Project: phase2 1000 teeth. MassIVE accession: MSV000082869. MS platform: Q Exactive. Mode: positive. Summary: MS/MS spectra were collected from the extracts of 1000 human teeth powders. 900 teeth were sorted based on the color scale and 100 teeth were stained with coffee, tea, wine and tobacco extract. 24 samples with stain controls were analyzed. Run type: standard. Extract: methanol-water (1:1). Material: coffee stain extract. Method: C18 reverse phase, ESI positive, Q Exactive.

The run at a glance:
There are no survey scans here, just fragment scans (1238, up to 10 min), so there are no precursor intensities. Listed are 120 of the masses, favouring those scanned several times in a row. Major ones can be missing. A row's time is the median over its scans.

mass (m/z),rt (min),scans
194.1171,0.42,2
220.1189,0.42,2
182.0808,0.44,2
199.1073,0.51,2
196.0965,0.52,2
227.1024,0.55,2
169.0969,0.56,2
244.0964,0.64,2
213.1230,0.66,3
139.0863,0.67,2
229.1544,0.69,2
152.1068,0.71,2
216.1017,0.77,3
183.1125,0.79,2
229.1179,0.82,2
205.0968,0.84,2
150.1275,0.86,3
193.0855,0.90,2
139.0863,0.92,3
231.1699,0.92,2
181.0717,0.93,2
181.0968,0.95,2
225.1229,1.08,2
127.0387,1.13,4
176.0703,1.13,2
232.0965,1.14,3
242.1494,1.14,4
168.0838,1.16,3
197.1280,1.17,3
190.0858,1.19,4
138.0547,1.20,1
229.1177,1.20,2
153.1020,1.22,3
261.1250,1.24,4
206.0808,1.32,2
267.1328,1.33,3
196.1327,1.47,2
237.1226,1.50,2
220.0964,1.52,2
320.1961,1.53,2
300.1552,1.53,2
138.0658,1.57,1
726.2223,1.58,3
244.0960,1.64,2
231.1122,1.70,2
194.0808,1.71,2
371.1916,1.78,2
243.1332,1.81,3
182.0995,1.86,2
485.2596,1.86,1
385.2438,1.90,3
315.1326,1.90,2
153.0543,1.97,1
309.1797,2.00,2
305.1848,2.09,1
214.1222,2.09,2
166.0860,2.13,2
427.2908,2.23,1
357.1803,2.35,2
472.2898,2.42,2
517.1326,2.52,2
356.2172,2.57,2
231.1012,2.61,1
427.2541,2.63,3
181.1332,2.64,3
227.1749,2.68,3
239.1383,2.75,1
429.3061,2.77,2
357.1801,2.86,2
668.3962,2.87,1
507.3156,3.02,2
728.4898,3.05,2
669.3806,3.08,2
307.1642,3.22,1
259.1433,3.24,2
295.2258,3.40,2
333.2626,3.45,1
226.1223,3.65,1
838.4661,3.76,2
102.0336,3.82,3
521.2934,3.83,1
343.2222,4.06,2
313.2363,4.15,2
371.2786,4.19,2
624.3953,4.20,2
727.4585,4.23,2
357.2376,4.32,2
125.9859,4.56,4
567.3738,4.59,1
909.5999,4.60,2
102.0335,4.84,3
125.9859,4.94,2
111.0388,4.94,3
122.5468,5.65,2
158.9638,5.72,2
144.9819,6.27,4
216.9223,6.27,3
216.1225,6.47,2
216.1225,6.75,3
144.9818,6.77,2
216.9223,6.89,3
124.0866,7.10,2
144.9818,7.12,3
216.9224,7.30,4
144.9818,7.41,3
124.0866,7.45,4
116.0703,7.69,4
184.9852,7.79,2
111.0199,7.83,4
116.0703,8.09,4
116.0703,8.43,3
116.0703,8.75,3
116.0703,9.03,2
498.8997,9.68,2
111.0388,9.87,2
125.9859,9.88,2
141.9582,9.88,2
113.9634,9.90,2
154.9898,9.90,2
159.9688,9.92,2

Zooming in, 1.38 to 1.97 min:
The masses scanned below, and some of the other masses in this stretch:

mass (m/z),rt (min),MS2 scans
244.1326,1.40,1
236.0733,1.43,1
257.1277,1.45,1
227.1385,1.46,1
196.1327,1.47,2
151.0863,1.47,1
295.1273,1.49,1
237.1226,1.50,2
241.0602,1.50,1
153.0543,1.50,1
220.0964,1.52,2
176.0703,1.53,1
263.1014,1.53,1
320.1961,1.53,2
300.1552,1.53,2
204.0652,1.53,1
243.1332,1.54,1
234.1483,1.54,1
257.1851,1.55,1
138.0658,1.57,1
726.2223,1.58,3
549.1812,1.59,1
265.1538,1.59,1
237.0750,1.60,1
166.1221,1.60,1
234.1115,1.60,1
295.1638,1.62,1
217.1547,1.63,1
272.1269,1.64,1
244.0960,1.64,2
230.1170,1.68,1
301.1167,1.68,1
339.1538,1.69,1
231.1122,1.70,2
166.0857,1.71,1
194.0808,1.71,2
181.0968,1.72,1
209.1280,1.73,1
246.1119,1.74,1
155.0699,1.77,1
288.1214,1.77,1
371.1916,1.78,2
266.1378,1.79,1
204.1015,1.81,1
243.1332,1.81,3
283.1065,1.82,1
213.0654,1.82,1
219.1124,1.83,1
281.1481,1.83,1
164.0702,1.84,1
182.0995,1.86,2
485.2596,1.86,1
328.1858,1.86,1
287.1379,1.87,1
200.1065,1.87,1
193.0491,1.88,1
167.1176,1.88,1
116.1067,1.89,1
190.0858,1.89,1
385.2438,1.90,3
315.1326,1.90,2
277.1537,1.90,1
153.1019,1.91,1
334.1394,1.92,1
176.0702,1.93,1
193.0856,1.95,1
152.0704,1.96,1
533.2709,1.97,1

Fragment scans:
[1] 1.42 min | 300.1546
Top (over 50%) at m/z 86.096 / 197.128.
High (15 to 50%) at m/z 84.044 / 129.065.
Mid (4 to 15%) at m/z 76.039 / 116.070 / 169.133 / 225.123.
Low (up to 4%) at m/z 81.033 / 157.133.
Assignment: Tentative composition C13H22N3O5+.

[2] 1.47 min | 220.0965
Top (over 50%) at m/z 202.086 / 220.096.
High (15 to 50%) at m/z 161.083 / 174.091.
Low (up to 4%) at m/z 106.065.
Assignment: The ion is C12H14NO3+.

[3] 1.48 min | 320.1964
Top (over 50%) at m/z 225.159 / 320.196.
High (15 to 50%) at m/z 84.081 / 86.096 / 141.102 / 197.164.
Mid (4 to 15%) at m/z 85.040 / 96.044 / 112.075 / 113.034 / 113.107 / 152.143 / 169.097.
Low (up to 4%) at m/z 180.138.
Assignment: Fragments: 225.159 C12H21N2O2+, 197.164 C11H21N2O+, 141.102 C7H13N2O+, 84.081 C5H10N+. The ion is C17H26N3O3+.

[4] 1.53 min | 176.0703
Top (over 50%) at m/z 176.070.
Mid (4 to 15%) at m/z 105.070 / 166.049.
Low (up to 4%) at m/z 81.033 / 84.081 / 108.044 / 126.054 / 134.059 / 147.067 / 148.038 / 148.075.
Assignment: Assigned ions: 148.075 C9H10NO+, 148.038 C8H6NO2+, 105.070 C8H9+, 81.033 C5H5O+. The ion is C10H10NO2+.

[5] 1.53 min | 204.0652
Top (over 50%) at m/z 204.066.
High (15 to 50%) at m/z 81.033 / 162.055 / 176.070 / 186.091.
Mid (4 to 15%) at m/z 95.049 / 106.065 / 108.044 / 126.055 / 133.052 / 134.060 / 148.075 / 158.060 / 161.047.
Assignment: The ion is C11H10NO3+.

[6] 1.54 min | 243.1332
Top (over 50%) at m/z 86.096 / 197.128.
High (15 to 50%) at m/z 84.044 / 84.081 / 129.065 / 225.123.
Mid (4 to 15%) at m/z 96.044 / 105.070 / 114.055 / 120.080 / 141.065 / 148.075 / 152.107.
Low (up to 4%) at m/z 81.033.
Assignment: C11H19N2O4+; most likely C11H18N2O4 as [M+H]+. No structure assigned. Class: Carboxylic acids and derivatives.
Possible structures for C11H18N2O4 [M+H]+ (probability): 3-(5-butan-2-yl-3,6-dioxopiperazin-2-yl)propanoic acid, CCC(C)C1NC(=O)C(CCC(=O)O)NC1=O (7%); PyroglutamylIsoleucine, CCC(C)C(NC(=O)C1CCC(=O)N1)C(=O)O (6%); Pyroglutamylleucine, CC(C)CC(NC(=O)C1CCC(=O)N1)C(=O)O (5%); none of these (82%)

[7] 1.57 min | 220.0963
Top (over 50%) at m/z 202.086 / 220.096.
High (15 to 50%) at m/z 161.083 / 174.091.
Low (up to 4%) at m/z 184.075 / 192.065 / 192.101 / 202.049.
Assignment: The ion is C12H14NO3+.

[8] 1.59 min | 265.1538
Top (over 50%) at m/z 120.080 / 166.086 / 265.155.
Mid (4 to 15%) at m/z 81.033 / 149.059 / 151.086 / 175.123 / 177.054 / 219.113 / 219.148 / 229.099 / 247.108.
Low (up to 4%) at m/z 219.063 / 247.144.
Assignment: The ion is C14H21N2O3+. Class: Carboxylic acids and derivatives.

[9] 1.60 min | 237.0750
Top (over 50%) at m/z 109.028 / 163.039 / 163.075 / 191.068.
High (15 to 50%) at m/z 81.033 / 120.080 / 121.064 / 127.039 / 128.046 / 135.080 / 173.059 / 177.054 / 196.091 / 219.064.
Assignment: Assigned product ions: 219.064 C12H11O4+, 163.075 C10H11O2+, 163.039 C9H7O3+, 109.028 C6H5O2+. C12H13O5+ fits the precursor's mass; [M+H]+ of C12H12O5. Structure not assigned.

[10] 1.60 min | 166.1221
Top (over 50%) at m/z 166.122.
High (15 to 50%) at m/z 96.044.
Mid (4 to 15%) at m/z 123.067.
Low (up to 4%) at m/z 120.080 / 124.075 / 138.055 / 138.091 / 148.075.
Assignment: The ion is C10H16NO+.

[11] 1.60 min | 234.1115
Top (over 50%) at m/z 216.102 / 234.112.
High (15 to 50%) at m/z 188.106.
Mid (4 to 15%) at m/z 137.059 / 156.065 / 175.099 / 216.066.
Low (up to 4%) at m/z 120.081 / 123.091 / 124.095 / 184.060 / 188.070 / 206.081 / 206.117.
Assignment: C13H16NO3+; most likely C13H15NO3 as [M+H]+. No structure assigned.
Possible structures for C13H15NO3 [M+H]+ (probability): N-[2-(3,4-dihydroxyphenyl)ethyl]pent-4-ynamide, C#CCCC(=O)NCCc1ccc(O)c(O)c1 (20%); O=C(O)CCCC(=O)N1CCc2ccccc21 (7%); phyllantidine, O=C1C=C2C=CC3CC2(O1)C1CCCCN1O3 (4%); 3-[1-(4-methoxyanilino)ethylidene]oxolan-2-one, COc1ccc(NC(C)=C2CCOC2=O)cc1 (3%); none of these (66%)

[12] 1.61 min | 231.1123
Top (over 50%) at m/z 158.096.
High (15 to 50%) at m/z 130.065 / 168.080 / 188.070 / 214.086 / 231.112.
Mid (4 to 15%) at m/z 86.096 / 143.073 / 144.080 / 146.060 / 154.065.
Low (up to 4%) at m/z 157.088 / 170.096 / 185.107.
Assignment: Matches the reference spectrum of Tetrahydroharman-3-carboxylic acid. Formula C13H14N2O2, ion [M+H]+, structure CC1NC(C(=O)O)Cc2c1[nH]c1ccccc21. Class: Alkaloids and derivatives / Harmala alkaloids.

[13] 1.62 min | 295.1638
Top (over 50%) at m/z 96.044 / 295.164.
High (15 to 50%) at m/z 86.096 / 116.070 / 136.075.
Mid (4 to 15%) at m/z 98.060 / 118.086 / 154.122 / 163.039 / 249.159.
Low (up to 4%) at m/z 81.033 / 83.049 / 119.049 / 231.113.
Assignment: Level 4: C15H22N2O4 | [M+H]+.

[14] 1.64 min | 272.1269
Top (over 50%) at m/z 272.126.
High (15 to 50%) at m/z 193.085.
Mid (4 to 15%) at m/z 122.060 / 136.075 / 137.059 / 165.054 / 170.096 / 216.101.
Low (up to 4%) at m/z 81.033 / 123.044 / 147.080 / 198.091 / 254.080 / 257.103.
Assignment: The ion is C16H18NO3+.

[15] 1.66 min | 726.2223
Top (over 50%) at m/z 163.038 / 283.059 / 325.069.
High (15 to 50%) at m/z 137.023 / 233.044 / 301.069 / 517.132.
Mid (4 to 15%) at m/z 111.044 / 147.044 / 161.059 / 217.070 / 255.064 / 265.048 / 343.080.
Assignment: Fragments: 283.059 C16H11O5+, 163.038 C9H7O3+. Tentative composition C32H40NO18+.

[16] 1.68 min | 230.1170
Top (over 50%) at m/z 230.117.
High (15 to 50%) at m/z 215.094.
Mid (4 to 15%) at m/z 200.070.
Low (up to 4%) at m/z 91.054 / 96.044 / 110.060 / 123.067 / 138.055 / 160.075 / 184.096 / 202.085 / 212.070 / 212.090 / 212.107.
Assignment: Fragments: 200.070 C12H10NO2+, 138.055 C7H8NO2+. Tentative composition C14H16NO2+.

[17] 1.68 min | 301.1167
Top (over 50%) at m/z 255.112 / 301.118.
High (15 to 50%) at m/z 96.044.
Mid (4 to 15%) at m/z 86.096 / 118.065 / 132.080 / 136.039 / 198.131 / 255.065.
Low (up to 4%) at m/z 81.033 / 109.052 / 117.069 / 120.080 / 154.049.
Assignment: C16H17N2O4+; most likely C16H17N2O4 as [M]+. No structure assigned.
Possible structures for C16H17N2O4 [M]+ (probability): O=C(C[n+]1cccc(O)c1)NC(Cc1ccccc1)C(=O)O (in silico) (20%); none of these (80%)

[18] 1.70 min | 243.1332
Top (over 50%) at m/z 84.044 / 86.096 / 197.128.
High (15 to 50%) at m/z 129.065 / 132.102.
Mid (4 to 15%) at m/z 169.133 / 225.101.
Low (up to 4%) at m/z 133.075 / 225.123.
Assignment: C11H19N2O4+; most likely C11H18N2O4 as [M+H]+. No structure assigned. Class: Carboxylic acids and derivatives.
Possible structures for C11H18N2O4 [M+H]+ (probability): 3-(5-butan-2-yl-3,6-dioxopiperazin-2-yl)propanoic acid, CCC(C)C1NC(=O)C(CCC(=O)O)NC1=O (7%); PyroglutamylIsoleucine, CCC(C)C(NC(=O)C1CCC(=O)N1)C(=O)O (6%); Pyroglutamylleucine, CC(C)CC(NC(=O)C1CCC(=O)N1)C(=O)O (5%); none of these (82%)

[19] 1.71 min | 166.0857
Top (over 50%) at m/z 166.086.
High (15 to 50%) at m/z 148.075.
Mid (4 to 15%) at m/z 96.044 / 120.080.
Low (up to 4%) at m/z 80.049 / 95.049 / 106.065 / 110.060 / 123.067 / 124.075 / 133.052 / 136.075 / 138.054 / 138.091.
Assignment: Assigned ions: 148.075 C9H10NO+, 120.080 C8H10N+, 96.044 C5H6NO+. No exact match. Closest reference: Loroquine, O=C1CCn2ccc(CO)c21 ([M+H]+ 152.0706), shifted by +14.0157 (+CH2). That gives C9H11NO2 ([M+H]+). The formula is firmer than the structure.

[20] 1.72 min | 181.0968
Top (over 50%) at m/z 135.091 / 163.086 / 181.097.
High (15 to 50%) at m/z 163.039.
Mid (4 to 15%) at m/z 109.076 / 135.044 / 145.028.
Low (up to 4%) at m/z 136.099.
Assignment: The ion is C9H13N2O2+.

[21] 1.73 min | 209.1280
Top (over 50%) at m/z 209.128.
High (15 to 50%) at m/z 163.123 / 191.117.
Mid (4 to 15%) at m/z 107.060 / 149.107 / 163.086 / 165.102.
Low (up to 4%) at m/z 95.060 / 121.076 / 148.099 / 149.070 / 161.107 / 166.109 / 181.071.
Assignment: Peaks explained: 191.117 C11H15N2O+, 163.123 C10H15N2+. The ion is C11H17N2O2+.

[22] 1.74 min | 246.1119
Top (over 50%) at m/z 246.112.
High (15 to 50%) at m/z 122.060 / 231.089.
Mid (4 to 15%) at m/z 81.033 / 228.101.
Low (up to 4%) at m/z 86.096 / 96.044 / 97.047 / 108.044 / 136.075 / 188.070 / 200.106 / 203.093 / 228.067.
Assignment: Fragments: 122.060 C7H8NO+, 81.033 C5H5O+. The ion is C14H16NO3+.

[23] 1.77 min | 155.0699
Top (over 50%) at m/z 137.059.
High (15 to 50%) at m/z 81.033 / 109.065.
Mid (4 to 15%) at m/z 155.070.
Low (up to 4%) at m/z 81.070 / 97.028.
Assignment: C8H11O3+; most likely C8H10O3 as [M+H]+. No structure assigned.

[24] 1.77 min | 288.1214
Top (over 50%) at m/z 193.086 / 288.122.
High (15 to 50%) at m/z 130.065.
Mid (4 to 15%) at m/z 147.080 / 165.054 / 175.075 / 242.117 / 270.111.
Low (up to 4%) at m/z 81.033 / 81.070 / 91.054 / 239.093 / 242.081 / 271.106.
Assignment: Formula only (level 4): C16H17NO4, [M+H]+.

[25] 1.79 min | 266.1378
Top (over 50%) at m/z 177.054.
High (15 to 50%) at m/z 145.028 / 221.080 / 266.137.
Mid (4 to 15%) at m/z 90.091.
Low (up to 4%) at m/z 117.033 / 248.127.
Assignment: The ion is C14H20NO4+. Class: Cinnamic acids and derivatives.

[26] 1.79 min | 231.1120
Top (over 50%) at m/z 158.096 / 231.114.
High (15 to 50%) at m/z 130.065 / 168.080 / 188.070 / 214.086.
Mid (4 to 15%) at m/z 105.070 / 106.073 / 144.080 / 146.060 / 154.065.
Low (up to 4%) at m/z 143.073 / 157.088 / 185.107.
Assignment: Level 2: Tetrahydroharman-3-carboxylic acid | C13H14N2O2 | [M+H]+ | CC1NC(C(=O)O)Cc2c1[nH]c1ccccc21. Belongs to Alkaloids and derivatives / Harmala alkaloids.

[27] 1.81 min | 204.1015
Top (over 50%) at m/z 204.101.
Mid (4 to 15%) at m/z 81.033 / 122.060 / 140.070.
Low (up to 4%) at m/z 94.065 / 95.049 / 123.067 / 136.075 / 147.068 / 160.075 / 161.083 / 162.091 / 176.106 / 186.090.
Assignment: The ion is C12H14NO2+.

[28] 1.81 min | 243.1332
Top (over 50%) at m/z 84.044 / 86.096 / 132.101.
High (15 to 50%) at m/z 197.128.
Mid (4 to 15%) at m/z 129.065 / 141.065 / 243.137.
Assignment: Fragments: 197.128 C10H17N2O2+, 132.101 C6H14NO2+, 86.096 C5H12N+, 84.044 C4H6NO+. The ion is C11H19N2O4+. Class: Carboxylic acids and derivatives.

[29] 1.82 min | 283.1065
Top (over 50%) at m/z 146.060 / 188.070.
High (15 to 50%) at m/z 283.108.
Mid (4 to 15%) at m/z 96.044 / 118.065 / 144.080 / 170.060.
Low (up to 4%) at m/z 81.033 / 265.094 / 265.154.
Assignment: The ion is C16H15N2O3+.
Possible structures for C16H15N2O3 [M]+ (probability): O=C(O)C(Cc1c[nH]c2ccccc12)[n+]1cccc(O)c1 (in silico) (23%); none of these (77%)

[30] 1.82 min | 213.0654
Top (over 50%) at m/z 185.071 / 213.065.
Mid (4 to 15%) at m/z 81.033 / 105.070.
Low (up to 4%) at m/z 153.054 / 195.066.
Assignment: C12H9N2O2+; most likely C12H8N2O2 as [M+H]+. No structure assigned.

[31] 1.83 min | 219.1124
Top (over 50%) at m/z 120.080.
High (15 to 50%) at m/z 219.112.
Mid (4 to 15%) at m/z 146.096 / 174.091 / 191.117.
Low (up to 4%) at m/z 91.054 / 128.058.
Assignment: Peaks explained: 191.117 C11H15N2O+, 174.091 C11H12NO+, 146.096 C10H12N+, 120.080 C8H10N+. The ion is C12H15N2O2+. Class: Carboxylic acids and derivatives.
Possible structures for C12H14N2O2 [M+H]+ (probability): Cyclo(L-Phe-Ala), CC1NC(=O)C(Cc2ccccc2)NC1=O (46%); none of these (54%)

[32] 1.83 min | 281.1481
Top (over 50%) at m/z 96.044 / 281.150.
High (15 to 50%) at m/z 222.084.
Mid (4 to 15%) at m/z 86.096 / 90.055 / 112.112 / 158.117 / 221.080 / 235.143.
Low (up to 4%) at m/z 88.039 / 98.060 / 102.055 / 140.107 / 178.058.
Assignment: C14H21N2O4+; most likely C14H20N2O4 as [M+H]+. No structure assigned. Class: Carboxylic acids and derivatives.
Possible structures for C14H20N2O4 [M+H]+ (probability): 4-methyl-2-(2-pyridin-3-yloxypropanoylamino)pentanoic acid, CC(C)CC(NC(=O)C(C)Oc1cccnc1)C(=O)O (42%); 3-methyl-2-(2-pyridin-3-yloxypropanoylamino)pentanoic acid, CCC(C)C(NC(=O)C(C)Oc1cccnc1)C(=O)O (31%); none of these (27%)

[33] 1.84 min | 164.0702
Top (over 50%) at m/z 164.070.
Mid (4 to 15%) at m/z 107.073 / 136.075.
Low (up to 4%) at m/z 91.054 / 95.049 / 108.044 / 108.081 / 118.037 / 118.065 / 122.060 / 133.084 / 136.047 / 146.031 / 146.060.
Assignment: The ion is C9H10NO2+.

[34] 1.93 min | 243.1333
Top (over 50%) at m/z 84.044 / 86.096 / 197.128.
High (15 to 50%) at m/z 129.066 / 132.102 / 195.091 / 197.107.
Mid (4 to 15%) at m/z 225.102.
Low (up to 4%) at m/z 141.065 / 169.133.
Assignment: Assigned product ions: 197.128 C10H17N2O2+, 132.102 C6H14NO2+, 86.096 C5H12N+, 84.044 C4H6NO+. C11H19N2O4+; most likely C11H18N2O4 as [M+H]+. No structure assigned. Class: Carboxylic acids and derivatives.
Possible structures for C11H18N2O4 [M+H]+ (probability): 3-(5-butan-2-yl-3,6-dioxopiperazin-2-yl)propanoic acid, CCC(C)C1NC(=O)C(CCC(=O)O)NC1=O (7%); PyroglutamylIsoleucine, CCC(C)C(NC(=O)C1CCC(=O)N1)C(=O)O (6%); Pyroglutamylleucine, CC(C)CC(NC(=O)C1CCC(=O)N1)C(=O)O (5%); none of these (82%)

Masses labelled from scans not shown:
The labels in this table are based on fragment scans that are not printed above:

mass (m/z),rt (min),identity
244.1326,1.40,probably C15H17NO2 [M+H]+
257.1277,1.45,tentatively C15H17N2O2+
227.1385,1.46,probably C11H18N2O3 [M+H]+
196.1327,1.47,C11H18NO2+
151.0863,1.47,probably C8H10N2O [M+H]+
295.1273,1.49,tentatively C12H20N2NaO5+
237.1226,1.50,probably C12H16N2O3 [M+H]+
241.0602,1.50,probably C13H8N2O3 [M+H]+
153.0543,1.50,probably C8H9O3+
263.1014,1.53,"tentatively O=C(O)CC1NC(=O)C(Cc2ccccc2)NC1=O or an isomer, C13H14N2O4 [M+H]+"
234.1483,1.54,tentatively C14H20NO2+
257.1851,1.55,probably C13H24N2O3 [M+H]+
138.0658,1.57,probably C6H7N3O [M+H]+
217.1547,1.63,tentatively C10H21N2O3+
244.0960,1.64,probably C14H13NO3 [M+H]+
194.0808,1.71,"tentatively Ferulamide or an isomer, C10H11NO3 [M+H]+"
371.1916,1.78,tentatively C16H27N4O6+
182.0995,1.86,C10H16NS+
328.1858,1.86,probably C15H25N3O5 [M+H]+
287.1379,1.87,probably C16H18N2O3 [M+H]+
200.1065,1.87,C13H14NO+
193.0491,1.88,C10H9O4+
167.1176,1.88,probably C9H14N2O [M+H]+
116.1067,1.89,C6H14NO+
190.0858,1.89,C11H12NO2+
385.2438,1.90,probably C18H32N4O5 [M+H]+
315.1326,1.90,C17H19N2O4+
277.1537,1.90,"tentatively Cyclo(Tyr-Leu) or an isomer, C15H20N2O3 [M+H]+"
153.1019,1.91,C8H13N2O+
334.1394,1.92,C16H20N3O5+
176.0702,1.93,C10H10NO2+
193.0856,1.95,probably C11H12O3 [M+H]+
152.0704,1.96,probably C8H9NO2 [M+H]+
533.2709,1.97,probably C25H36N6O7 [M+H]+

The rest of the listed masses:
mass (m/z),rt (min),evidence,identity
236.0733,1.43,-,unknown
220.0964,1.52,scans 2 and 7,C12H14NO3+
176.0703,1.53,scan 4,C10H10NO2+
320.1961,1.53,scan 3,C17H26N3O3+
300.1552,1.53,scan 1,tentatively C13H22N3O5+
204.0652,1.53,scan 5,C11H10NO3+
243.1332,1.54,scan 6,probably C11H18N2O4 [M+H]+
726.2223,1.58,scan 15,tentatively C32H40NO18+
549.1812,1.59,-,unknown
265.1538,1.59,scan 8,C14H21N2O3+
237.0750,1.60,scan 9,probably C12H12O5 [M+H]+
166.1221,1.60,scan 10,C10H16NO+
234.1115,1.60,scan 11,probably C13H15NO3 [M+H]+
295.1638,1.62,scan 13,probably C15H22N2O4 [M+H]+
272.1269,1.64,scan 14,C16H18NO3+
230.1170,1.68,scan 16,tentatively C14H16NO2+
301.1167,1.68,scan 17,probably C16H17N2O4 [M]+
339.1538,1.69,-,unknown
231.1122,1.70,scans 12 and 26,"putatively Tetrahydroharman-3-carboxylic acid, C13H14N2O2 [M+H]+"
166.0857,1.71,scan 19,probably C9H11NO2 [M+H]+
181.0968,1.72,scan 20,C9H13N2O2+
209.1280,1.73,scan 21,C11H17N2O2+
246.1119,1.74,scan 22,C14H16NO3+
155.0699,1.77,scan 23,probably C8H10O3 [M+H]+
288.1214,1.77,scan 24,probably C16H17NO4 [M+H]+
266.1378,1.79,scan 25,C14H20NO4+
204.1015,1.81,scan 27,C12H14NO2+
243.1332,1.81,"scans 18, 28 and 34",probably C11H18N2O4 [M+H]+
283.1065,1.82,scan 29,C16H15N2O3+
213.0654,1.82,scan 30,probably C12H8N2O2 [M+H]+
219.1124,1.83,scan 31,C12H15N2O2+
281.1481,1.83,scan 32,probably C14H20N2O4 [M+H]+
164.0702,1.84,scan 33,C9H10NO2+
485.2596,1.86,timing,probably [2M+H]+ of the molecule that gives 243.1332 (C11H18N2O4)

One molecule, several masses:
- At 1.81 min, 2 masses probably come from one molecule, C11H18N2O4: 243.1332 [M+H]+ and 485.2596 [2M+H]+.